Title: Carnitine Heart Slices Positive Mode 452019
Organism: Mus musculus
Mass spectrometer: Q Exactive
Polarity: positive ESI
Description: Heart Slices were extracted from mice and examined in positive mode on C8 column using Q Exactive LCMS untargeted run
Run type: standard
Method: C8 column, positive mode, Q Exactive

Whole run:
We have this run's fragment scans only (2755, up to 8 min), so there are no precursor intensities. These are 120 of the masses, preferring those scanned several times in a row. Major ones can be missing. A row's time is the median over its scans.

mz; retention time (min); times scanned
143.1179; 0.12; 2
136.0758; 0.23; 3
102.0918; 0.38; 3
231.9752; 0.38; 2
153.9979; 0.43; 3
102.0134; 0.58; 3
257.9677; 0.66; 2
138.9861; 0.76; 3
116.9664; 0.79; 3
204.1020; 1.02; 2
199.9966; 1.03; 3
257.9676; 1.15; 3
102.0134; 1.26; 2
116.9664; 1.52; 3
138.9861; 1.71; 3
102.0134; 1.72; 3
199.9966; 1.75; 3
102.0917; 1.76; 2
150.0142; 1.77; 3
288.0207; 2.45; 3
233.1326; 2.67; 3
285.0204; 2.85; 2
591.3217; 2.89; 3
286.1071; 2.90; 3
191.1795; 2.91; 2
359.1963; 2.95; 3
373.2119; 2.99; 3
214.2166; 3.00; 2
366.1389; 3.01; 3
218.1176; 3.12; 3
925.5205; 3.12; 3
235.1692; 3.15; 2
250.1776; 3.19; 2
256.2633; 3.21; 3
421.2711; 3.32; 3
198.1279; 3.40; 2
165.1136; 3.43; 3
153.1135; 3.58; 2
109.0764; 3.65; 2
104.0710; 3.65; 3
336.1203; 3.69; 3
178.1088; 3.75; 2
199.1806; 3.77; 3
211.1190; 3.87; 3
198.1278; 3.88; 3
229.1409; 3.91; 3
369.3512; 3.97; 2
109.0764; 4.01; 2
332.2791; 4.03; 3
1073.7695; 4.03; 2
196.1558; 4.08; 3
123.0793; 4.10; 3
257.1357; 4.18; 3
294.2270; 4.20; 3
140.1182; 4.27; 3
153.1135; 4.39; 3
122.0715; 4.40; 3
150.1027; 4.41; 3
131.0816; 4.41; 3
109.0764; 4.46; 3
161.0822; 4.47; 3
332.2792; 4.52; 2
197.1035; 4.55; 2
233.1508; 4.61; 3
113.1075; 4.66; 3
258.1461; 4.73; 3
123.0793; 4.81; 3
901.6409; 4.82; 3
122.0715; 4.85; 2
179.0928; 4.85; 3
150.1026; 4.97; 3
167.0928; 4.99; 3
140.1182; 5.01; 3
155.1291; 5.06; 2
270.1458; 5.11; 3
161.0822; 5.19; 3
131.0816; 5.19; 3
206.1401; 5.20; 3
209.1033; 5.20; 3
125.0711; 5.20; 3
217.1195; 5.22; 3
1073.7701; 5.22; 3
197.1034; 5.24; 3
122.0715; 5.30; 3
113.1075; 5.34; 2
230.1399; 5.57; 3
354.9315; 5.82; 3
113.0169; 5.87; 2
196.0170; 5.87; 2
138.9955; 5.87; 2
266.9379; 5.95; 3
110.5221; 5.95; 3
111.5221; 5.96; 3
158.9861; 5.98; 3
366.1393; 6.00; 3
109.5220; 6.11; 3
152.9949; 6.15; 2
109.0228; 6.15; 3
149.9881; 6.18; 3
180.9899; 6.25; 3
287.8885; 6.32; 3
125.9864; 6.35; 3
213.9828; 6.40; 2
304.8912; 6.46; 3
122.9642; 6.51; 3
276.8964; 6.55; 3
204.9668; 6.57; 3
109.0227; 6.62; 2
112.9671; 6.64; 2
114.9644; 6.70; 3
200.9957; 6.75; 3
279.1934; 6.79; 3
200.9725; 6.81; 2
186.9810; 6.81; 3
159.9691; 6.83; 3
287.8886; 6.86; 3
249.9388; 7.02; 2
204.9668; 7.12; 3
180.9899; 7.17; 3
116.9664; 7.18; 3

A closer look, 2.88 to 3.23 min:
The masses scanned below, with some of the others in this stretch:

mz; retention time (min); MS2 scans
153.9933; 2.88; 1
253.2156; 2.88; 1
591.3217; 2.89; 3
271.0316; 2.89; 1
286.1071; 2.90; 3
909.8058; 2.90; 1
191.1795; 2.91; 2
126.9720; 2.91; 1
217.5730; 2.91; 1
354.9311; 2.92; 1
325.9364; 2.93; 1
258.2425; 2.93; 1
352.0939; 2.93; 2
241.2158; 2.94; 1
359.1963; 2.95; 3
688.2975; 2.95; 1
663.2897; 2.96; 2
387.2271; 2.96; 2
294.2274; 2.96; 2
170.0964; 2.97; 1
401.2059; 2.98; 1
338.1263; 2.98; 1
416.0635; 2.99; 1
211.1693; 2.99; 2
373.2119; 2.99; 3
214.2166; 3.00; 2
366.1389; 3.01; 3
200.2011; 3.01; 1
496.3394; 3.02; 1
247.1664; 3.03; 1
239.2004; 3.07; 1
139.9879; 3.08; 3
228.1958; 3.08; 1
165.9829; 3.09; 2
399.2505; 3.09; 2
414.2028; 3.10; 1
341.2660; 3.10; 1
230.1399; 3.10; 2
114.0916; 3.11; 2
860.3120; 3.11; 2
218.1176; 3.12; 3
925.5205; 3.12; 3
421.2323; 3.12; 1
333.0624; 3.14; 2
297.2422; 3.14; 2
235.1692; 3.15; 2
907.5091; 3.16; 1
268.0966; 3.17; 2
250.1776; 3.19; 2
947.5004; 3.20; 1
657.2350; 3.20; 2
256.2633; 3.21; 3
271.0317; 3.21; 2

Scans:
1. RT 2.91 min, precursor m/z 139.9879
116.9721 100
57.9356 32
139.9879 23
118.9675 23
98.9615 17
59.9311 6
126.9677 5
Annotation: Reads as inorganic or metal-containing ion.

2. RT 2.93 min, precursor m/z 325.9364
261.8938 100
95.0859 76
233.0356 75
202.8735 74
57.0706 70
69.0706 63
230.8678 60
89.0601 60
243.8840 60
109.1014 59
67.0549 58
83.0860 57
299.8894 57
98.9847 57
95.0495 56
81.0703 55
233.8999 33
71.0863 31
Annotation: Small ions: 109.1014 C8H13+, 95.0859 C7H11+, 95.0495 C6H7O+, 89.0601 C4H9O2+, 83.0860 C6H11+, 81.0703 C6H9+. Possible markers: 89.0601 (polyethylene glycol unit).

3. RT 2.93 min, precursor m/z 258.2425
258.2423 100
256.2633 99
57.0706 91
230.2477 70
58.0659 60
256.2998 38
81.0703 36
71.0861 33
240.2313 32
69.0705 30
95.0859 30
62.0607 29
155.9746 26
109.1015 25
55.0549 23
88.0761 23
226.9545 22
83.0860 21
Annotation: Composition C15H32NO2+; not identified further.
Fragment ions:
- 55.0549 = C4H7+
- 57.0706 = C4H9+
- 69.0705 = C5H9+
- 71.0861 = C5H11+
- 81.0703 = C6H9+
- 83.0860 = C6H11+
- 95.0859 = C7H11+
- 109.1015 = C8H13+
- 230.2477 = C14H32NO+
- 258.2423 = C15H32NO2+ precursor

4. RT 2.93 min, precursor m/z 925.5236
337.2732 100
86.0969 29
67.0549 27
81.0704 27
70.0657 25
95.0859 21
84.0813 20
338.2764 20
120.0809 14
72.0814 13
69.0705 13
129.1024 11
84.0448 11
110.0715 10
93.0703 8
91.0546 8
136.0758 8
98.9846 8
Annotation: Small ions: 136.0758 C8H10NO+, 129.1024 C6H13N2O+, 120.0809 C8H10N+, 110.0715 C5H8N3+, 95.0859 C7H11+, 93.0703 C7H9+, 91.0546 C7H7+, 86.0969 C5H12N+, 84.0813 C5H10N+, 84.0448 C4H6NO+. Possible markers: 86.0969 (leucine or isoleucine immonium), 84.0813 (lysine or pipecolate immonium).

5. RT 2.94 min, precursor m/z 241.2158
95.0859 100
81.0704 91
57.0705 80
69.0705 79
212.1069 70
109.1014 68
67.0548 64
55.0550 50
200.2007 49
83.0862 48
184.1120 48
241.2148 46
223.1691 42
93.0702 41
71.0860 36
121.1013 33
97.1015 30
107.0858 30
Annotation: Composition C15H29O2+; not identified further.
Fragment ions:
- 55.0550 = C4H7+
- 57.0705 = C4H9+
- 67.0548 = C5H7+
- 69.0705 = C5H9+
- 71.0860 = C5H11+
- 81.0704 = C6H9+
- 83.0862 = C6H11+
- 93.0702 = C7H9+
- 95.0859 = C7H11+
- 97.1015 = C7H13+
- 107.0858 = C8H11+
- 109.1014 = C8H13+
- 121.1013 = C9H13+
- 241.2148 = C15H29O2+ precursor

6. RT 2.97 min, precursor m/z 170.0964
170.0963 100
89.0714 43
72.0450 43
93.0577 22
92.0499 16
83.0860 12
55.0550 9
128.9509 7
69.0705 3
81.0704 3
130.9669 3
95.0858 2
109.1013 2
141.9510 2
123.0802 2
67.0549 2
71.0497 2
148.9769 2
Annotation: Composition C12H12N+; not identified further.

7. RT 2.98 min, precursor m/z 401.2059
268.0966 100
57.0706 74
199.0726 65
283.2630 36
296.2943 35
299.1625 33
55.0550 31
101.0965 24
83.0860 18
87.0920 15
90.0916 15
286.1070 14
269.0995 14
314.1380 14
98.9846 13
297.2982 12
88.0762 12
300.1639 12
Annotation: Small ions: 101.0965 C6H13O+, 90.0916 C4H12NO+, 88.0762 C4H10NO+, 87.0920 C4H11N2+.

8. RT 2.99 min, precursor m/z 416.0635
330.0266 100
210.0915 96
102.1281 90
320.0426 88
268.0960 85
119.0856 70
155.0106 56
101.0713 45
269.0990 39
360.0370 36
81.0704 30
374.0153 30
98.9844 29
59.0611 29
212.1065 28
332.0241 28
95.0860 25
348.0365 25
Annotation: Small ions: 119.0856 C9H11+, 102.1281 C6H16N+, 101.0713 C4H9N2O+, 95.0860 C7H11+, 81.0704 C6H9+.

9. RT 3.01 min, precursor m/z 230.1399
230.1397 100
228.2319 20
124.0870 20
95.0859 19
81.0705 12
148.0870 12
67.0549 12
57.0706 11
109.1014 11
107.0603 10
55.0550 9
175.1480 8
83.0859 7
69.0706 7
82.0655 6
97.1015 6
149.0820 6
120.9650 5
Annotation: Tentative composition C12H16N5+. Class: Diazines.
Fragment ions:
- 55.0550 = C4H7+
- 57.0706 = C4H9+
- 67.0549 = C5H7+
- 69.0706 = C5H9+
- 81.0705 = C6H9+
- 82.0655 = C5H8N+
- 83.0859 = C6H11+
- 95.0859 = C7H11+
- 97.1015 = C7H13+
- 107.0603 = C6H7N2+
- 109.1014 = C8H13+
- 124.0870 = C6H10N3+
- 148.0870 = C8H10N3+
- 149.0820 = C7H9N4+
- 230.1397 = C12H16N5+ precursor

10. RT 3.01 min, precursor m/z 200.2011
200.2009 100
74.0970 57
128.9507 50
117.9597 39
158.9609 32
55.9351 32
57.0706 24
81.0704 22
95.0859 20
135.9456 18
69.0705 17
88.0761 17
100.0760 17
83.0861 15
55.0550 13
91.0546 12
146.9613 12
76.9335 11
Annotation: Tentative composition C12H26NO+. A better scan would help confirm this.
Fragment ions:
- 55.0550 = C4H7+
- 57.0706 = C4H9+
- 69.0705 = C5H9+
- 74.0970 = C4H12N+
- 81.0704 = C6H9+
- 83.0861 = C6H11+
- 88.0761 = C4H10NO+
- 95.0859 = C7H11+
- 100.0760 = C5H10NO+
- 200.2009 = C12H26NO+ precursor

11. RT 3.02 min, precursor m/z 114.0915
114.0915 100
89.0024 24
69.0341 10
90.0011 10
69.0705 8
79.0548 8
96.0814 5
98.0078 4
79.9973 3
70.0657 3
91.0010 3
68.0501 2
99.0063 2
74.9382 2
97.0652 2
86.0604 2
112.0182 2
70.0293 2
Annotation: Likely formula C6H11NO ([M+H]+, ion C6H12NO+).

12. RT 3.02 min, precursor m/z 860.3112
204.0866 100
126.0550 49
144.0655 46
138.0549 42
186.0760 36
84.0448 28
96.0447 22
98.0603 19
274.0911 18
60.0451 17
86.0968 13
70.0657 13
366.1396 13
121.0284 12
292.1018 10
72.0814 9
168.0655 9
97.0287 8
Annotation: [M+H-H2O]+ of C33H55N3O24; a weak lead is CC(=O)NC1C(OCC2OC(O)C(NC(C)=O)C(OC3OC(COC4(C(=O)O)CC(O)C(NC(C)=O)C(C(O)C(O)CO)O4)C(O)C(O)C3O)C2O)OC(CO)C(O)C1O or something close to it. Class: Organooxygen compounds.
Fragment ions:
- 60.0451 = C2H6NO+
- 70.0657 = C4H8N+
- 72.0814 = C4H10N+
- 84.0448 = C4H6NO+
- 86.0968 = C5H12N+
- 96.0447 = C5H6NO+
- 97.0287 = C5H5O2+
- 98.0603 = C5H8NO+
- 121.0284 = C7H5O2+
- 126.0550 = C6H8NO2+
- 138.0549 = C7H8NO2+
- 144.0655 = C6H10NO3+
- 168.0655 = C8H10NO3+
- 186.0760 = C8H12NO4+
- 204.0866 = C8H14NO5+
- 292.1018 = C11H18NO8+
- 366.1396 = C14H24NO10+

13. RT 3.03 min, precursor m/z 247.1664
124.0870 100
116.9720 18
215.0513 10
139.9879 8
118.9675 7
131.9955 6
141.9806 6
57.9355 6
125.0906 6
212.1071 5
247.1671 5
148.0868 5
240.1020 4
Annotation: Tentative composition C12H19N6+.
Fragment ions:
- 124.0870 = C6H10N3+
- 148.0868 = C8H10N3+
- 247.1671 = C12H19N6+ precursor

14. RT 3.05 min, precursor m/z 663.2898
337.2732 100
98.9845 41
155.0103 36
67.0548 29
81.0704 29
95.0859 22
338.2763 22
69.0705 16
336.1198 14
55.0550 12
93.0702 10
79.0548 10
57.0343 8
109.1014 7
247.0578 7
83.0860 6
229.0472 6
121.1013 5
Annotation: Small ions: 121.1013 C9H13+, 109.1014 C8H13+, 95.0859 C7H11+, 93.0702 C7H9+, 83.0860 C6H11+.

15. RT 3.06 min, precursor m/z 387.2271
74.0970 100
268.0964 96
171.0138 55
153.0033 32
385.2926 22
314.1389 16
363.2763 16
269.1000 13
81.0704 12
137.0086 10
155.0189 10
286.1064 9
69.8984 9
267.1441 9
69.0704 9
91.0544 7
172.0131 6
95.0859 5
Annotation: Small ions: 95.0859 C7H11+, 91.0544 C7H7+.

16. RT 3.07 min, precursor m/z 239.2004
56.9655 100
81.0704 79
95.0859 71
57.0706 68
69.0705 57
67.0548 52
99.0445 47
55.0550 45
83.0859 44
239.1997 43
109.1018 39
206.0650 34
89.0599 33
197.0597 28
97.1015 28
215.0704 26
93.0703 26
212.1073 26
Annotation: Likely formula C15H26O2 ([M+H]+, ion C15H27O2+).
Fragment ions:
- 55.0550 = C4H7+
- 57.0706 = C4H9+
- 67.0548 = C5H7+
- 69.0705 = C5H9+
- 81.0704 = C6H9+
- 83.0859 = C6H11+
- 93.0703 = C7H9+
- 95.0859 = C7H11+
- 97.1015 = C7H13+
- 99.0445 = C5H7O2+
- 109.1018 = C8H13+
- 239.1997 = C15H27O2+ precursor

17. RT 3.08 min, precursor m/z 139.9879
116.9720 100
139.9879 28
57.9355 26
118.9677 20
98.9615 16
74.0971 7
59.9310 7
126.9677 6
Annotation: Reads as inorganic or metal-containing ion.

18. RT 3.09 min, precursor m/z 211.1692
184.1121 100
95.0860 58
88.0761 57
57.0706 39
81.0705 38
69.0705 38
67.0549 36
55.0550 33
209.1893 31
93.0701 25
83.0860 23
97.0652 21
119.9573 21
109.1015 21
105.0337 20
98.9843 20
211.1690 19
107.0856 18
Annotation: Small ions: 109.1015 C8H13+, 107.0856 C8H11+, 97.0652 C6H9O+, 95.0860 C7H11+, 93.0701 C7H9+, 83.0860 C6H11+.

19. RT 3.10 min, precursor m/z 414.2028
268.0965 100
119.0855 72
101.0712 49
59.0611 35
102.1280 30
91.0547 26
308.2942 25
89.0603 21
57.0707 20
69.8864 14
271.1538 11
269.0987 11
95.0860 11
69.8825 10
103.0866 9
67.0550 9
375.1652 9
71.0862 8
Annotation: Small ions: 119.0855 C9H11+, 103.0866 C4H11N2O+, 102.1280 C6H16N+, 101.0712 C4H9N2O+, 95.0860 C7H11+, 91.0547 C7H7+. Possible markers: 91.0547 (benzyl or tropylium).

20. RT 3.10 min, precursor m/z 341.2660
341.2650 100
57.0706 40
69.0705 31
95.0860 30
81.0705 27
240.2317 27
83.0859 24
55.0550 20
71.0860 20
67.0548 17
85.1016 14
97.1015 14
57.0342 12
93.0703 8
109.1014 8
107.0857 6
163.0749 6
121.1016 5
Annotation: Likely formula C18H38O4 ([M+Na]+, ion C18H38NaO4+).
Fragment ions:
- 55.0550 = C4H7+
- 57.0342 = C3H5O+
- 57.0706 = C4H9+
- 67.0548 = C5H7+
- 69.0705 = C5H9+
- 71.0860 = C5H11+
- 81.0705 = C6H9+
- 83.0859 = C6H11+
- 85.1016 = C6H13+
- 93.0703 = C7H9+
- 95.0860 = C7H11+
- 97.1015 = C7H13+
- 107.0857 = C8H11+
- 109.1014 = C8H13+
- 121.1016 = C9H13+
- 341.2650 = C18H38NaO4+ precursor

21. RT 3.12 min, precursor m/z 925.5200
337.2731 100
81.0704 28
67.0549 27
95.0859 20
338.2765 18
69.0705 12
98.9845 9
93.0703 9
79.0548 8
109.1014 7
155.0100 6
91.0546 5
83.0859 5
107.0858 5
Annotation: Tentative composition C45H83O15P2+.
Fragment ions:
- 67.0549 = C5H7+
- 69.0705 = C5H9+
- 79.0548 = C6H7+
- 81.0704 = C6H9+
- 83.0859 = C6H11+
- 91.0546 = C7H7+
- 93.0703 = C7H9+
- 95.0859 = C7H11+
- 98.9845 = H4O4P+
- 107.0858 = C8H11+
- 109.1014 = C8H13+
- 155.0100 = C3H8O5P+
- 337.2731 = C21H37O3+

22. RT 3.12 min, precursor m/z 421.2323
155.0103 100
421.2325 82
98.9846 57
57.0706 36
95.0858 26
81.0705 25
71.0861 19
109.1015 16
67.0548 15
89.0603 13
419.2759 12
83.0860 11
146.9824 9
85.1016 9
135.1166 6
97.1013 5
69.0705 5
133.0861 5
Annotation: [M+Na]+ of C18H39O7P; a weak lead is Tri(butoxyethyl)phosphate, CCCCOCCOP(=O)(OCCOCCCC)OCCOCCCC or something close to it.
Fragment ions:
- 57.0706 = C4H9+
- 67.0548 = C5H7+
- 69.0705 = C5H9+
- 71.0861 = C5H11+
- 81.0705 = C6H9+
- 83.0860 = C6H11+
- 85.1016 = C6H13+
- 89.0603 = C4H9O2+
- 95.0858 = C7H11+
- 97.1013 = C7H13+
- 109.1015 = C8H13+
- 133.0861 = C6H13O3+
- 135.1166 = C10H15+
- 146.9824 = C2H5NaO4P+
- 421.2325 = C18H39NaO7P+ precursor
Structure candidates for C18H39O7P [M+Na]+, most likely first:
- Tri(butoxyethyl)phosphate, CCCCOCCOP(=O)(OCCOCCCC)OCCOCCCC 0.28
- tris[2-(2-methylpropoxy)ethyl] phosphate, CC(C)COCCOP(=O)(OCCOCC(C)C)OCCOCC(C)C 0.04
- not listed 0.68

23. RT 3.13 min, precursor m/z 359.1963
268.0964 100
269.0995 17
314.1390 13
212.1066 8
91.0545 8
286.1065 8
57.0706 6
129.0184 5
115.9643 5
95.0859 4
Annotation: Composition C20H27N2O4+; not identified further. Some main peaks are unassigned, so the spectrum may be mixed.

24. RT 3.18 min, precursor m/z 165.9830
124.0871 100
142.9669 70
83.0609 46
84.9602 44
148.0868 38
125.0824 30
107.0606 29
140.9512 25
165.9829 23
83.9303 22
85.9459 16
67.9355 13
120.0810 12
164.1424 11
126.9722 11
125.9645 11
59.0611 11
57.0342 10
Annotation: Reads as inorganic or metal-containing ion. A better scan would help confirm this.

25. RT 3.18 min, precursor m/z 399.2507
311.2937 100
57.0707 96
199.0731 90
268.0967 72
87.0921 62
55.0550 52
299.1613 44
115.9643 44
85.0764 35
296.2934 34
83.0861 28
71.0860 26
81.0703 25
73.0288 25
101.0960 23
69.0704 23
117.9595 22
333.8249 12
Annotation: Appears at about the same time as scan 22, and together they fit one molecule, C18H39O7P, as [M+Na]+ there and [M+H]+ here. So this ion is probably C18H40O7P+.
Fragment ions:
- 55.0550 = C4H7+
- 57.0707 = C4H9+
- 69.0704 = C5H9+
- 71.0860 = C5H11+
- 73.0288 = C3H5O2+
- 81.0703 = C6H9+
- 83.0861 = C6H11+
- 101.0960 = C6H13O+
- 199.0731 = C6H16O5P+
- 299.1613 = C12H28O6P+

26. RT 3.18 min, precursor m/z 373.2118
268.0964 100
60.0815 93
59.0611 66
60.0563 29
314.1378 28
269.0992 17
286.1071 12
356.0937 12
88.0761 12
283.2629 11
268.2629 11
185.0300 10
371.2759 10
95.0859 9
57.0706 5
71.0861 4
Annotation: Losses from the precursor: C3H9N to 314.1378. Small ions: 95.0859 C7H11+, 88.0761 C4H10NO+.

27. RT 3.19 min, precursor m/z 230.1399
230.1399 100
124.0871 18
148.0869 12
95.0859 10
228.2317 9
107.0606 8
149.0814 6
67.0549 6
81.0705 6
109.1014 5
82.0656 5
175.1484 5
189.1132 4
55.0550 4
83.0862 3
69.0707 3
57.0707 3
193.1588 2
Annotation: Tentative composition C12H16N5+.
Fragment ions:
- 55.0550 = C4H7+
- 57.0707 = C4H9+
- 67.0549 = C5H7+
- 69.0707 = C5H9+
- 81.0705 = C6H9+
- 82.0656 = C5H8N+
- 83.0862 = C6H11+
- 95.0859 = C7H11+
- 107.0606 = C6H7N2+
- 109.1014 = C8H13+
- 124.0871 = C6H10N3+
- 148.0869 = C8H10N3+
- 149.0814 = C7H9N4+
- 189.1132 = C10H13N4+
- 230.1399 = C12H16N5+ precursor

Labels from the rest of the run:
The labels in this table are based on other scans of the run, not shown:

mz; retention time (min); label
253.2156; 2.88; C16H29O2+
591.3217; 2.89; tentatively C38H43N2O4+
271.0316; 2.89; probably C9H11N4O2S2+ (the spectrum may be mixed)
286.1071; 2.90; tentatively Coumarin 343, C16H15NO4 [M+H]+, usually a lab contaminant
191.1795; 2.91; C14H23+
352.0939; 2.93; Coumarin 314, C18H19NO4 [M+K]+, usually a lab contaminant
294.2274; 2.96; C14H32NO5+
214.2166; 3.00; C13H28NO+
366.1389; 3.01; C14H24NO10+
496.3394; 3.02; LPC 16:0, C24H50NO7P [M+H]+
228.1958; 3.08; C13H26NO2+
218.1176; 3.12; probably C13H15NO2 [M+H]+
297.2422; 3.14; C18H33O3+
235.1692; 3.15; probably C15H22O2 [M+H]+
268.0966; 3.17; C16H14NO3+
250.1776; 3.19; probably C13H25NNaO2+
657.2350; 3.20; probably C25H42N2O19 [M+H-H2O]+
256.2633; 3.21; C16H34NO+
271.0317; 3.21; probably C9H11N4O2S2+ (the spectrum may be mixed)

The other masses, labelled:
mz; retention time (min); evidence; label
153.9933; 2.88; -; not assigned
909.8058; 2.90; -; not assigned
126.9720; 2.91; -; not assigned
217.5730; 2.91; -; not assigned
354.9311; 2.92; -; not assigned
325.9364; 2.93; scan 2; not assigned
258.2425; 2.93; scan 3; C15H32NO2+
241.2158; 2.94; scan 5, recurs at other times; C15H29O2+ (perhaps background, or a peak's tail)
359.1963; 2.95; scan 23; probably C20H27N2O4+ (the spectrum may be mixed)
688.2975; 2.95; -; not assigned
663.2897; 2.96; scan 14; not assigned
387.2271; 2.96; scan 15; not assigned
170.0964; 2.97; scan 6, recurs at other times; probably C12H12N+ (perhaps background, or a peak's tail)
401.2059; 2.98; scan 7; not assigned
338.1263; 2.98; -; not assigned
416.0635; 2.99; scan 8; not assigned
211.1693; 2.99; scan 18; not assigned
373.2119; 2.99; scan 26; not assigned
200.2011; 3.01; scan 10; tentatively C12H26NO+
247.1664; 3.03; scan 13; tentatively C12H19N6+
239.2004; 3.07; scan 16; probably C15H26O2 [M+H]+
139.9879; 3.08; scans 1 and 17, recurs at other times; probably an inorganic or metal-containing ion (perhaps background, or a peak's tail)
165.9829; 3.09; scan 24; probably an inorganic or metal-containing ion
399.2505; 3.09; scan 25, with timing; probably [M+H]+ of the molecule that gives 421.2323 (tentatively Tri(butoxyethyl)phosphate or an isomer), usually a lab contaminant
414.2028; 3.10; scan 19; not assigned
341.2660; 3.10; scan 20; probably C18H38O4 [M+Na]+
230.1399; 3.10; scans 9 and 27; tentatively C12H16N5+
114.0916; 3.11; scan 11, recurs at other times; probably C6H11NO [M+H]+ (perhaps background, or a peak's tail)
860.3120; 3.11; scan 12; tentatively CC(=O)NC1C(OCC2OC(O)C(NC(C)=O)C(OC3OC(COC4(C(=O)O)CC(O)C(NC(C)=O)C(C(O)C(O)CO)O4)C(O)C(O)C3O)C2O)OC(CO)C(O)C1O or an isomer, C33H55N3O24 [M+H-H2O]+
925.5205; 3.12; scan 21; tentatively C45H83O15P2+
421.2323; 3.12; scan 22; tentatively Tri(butoxyethyl)phosphate or an isomer, C18H39O7P [M+Na]+, usually a lab contaminant
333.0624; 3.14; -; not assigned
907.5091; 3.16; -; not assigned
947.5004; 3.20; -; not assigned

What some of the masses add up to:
- At 3.12 min, 2 masses probably come from one molecule, tentatively Tri(butoxyethyl)phosphate or an isomer (C18H39O7P), usually a lab contaminant: 421.2323 [M+Na]+ and 399.2505 [M+H]+.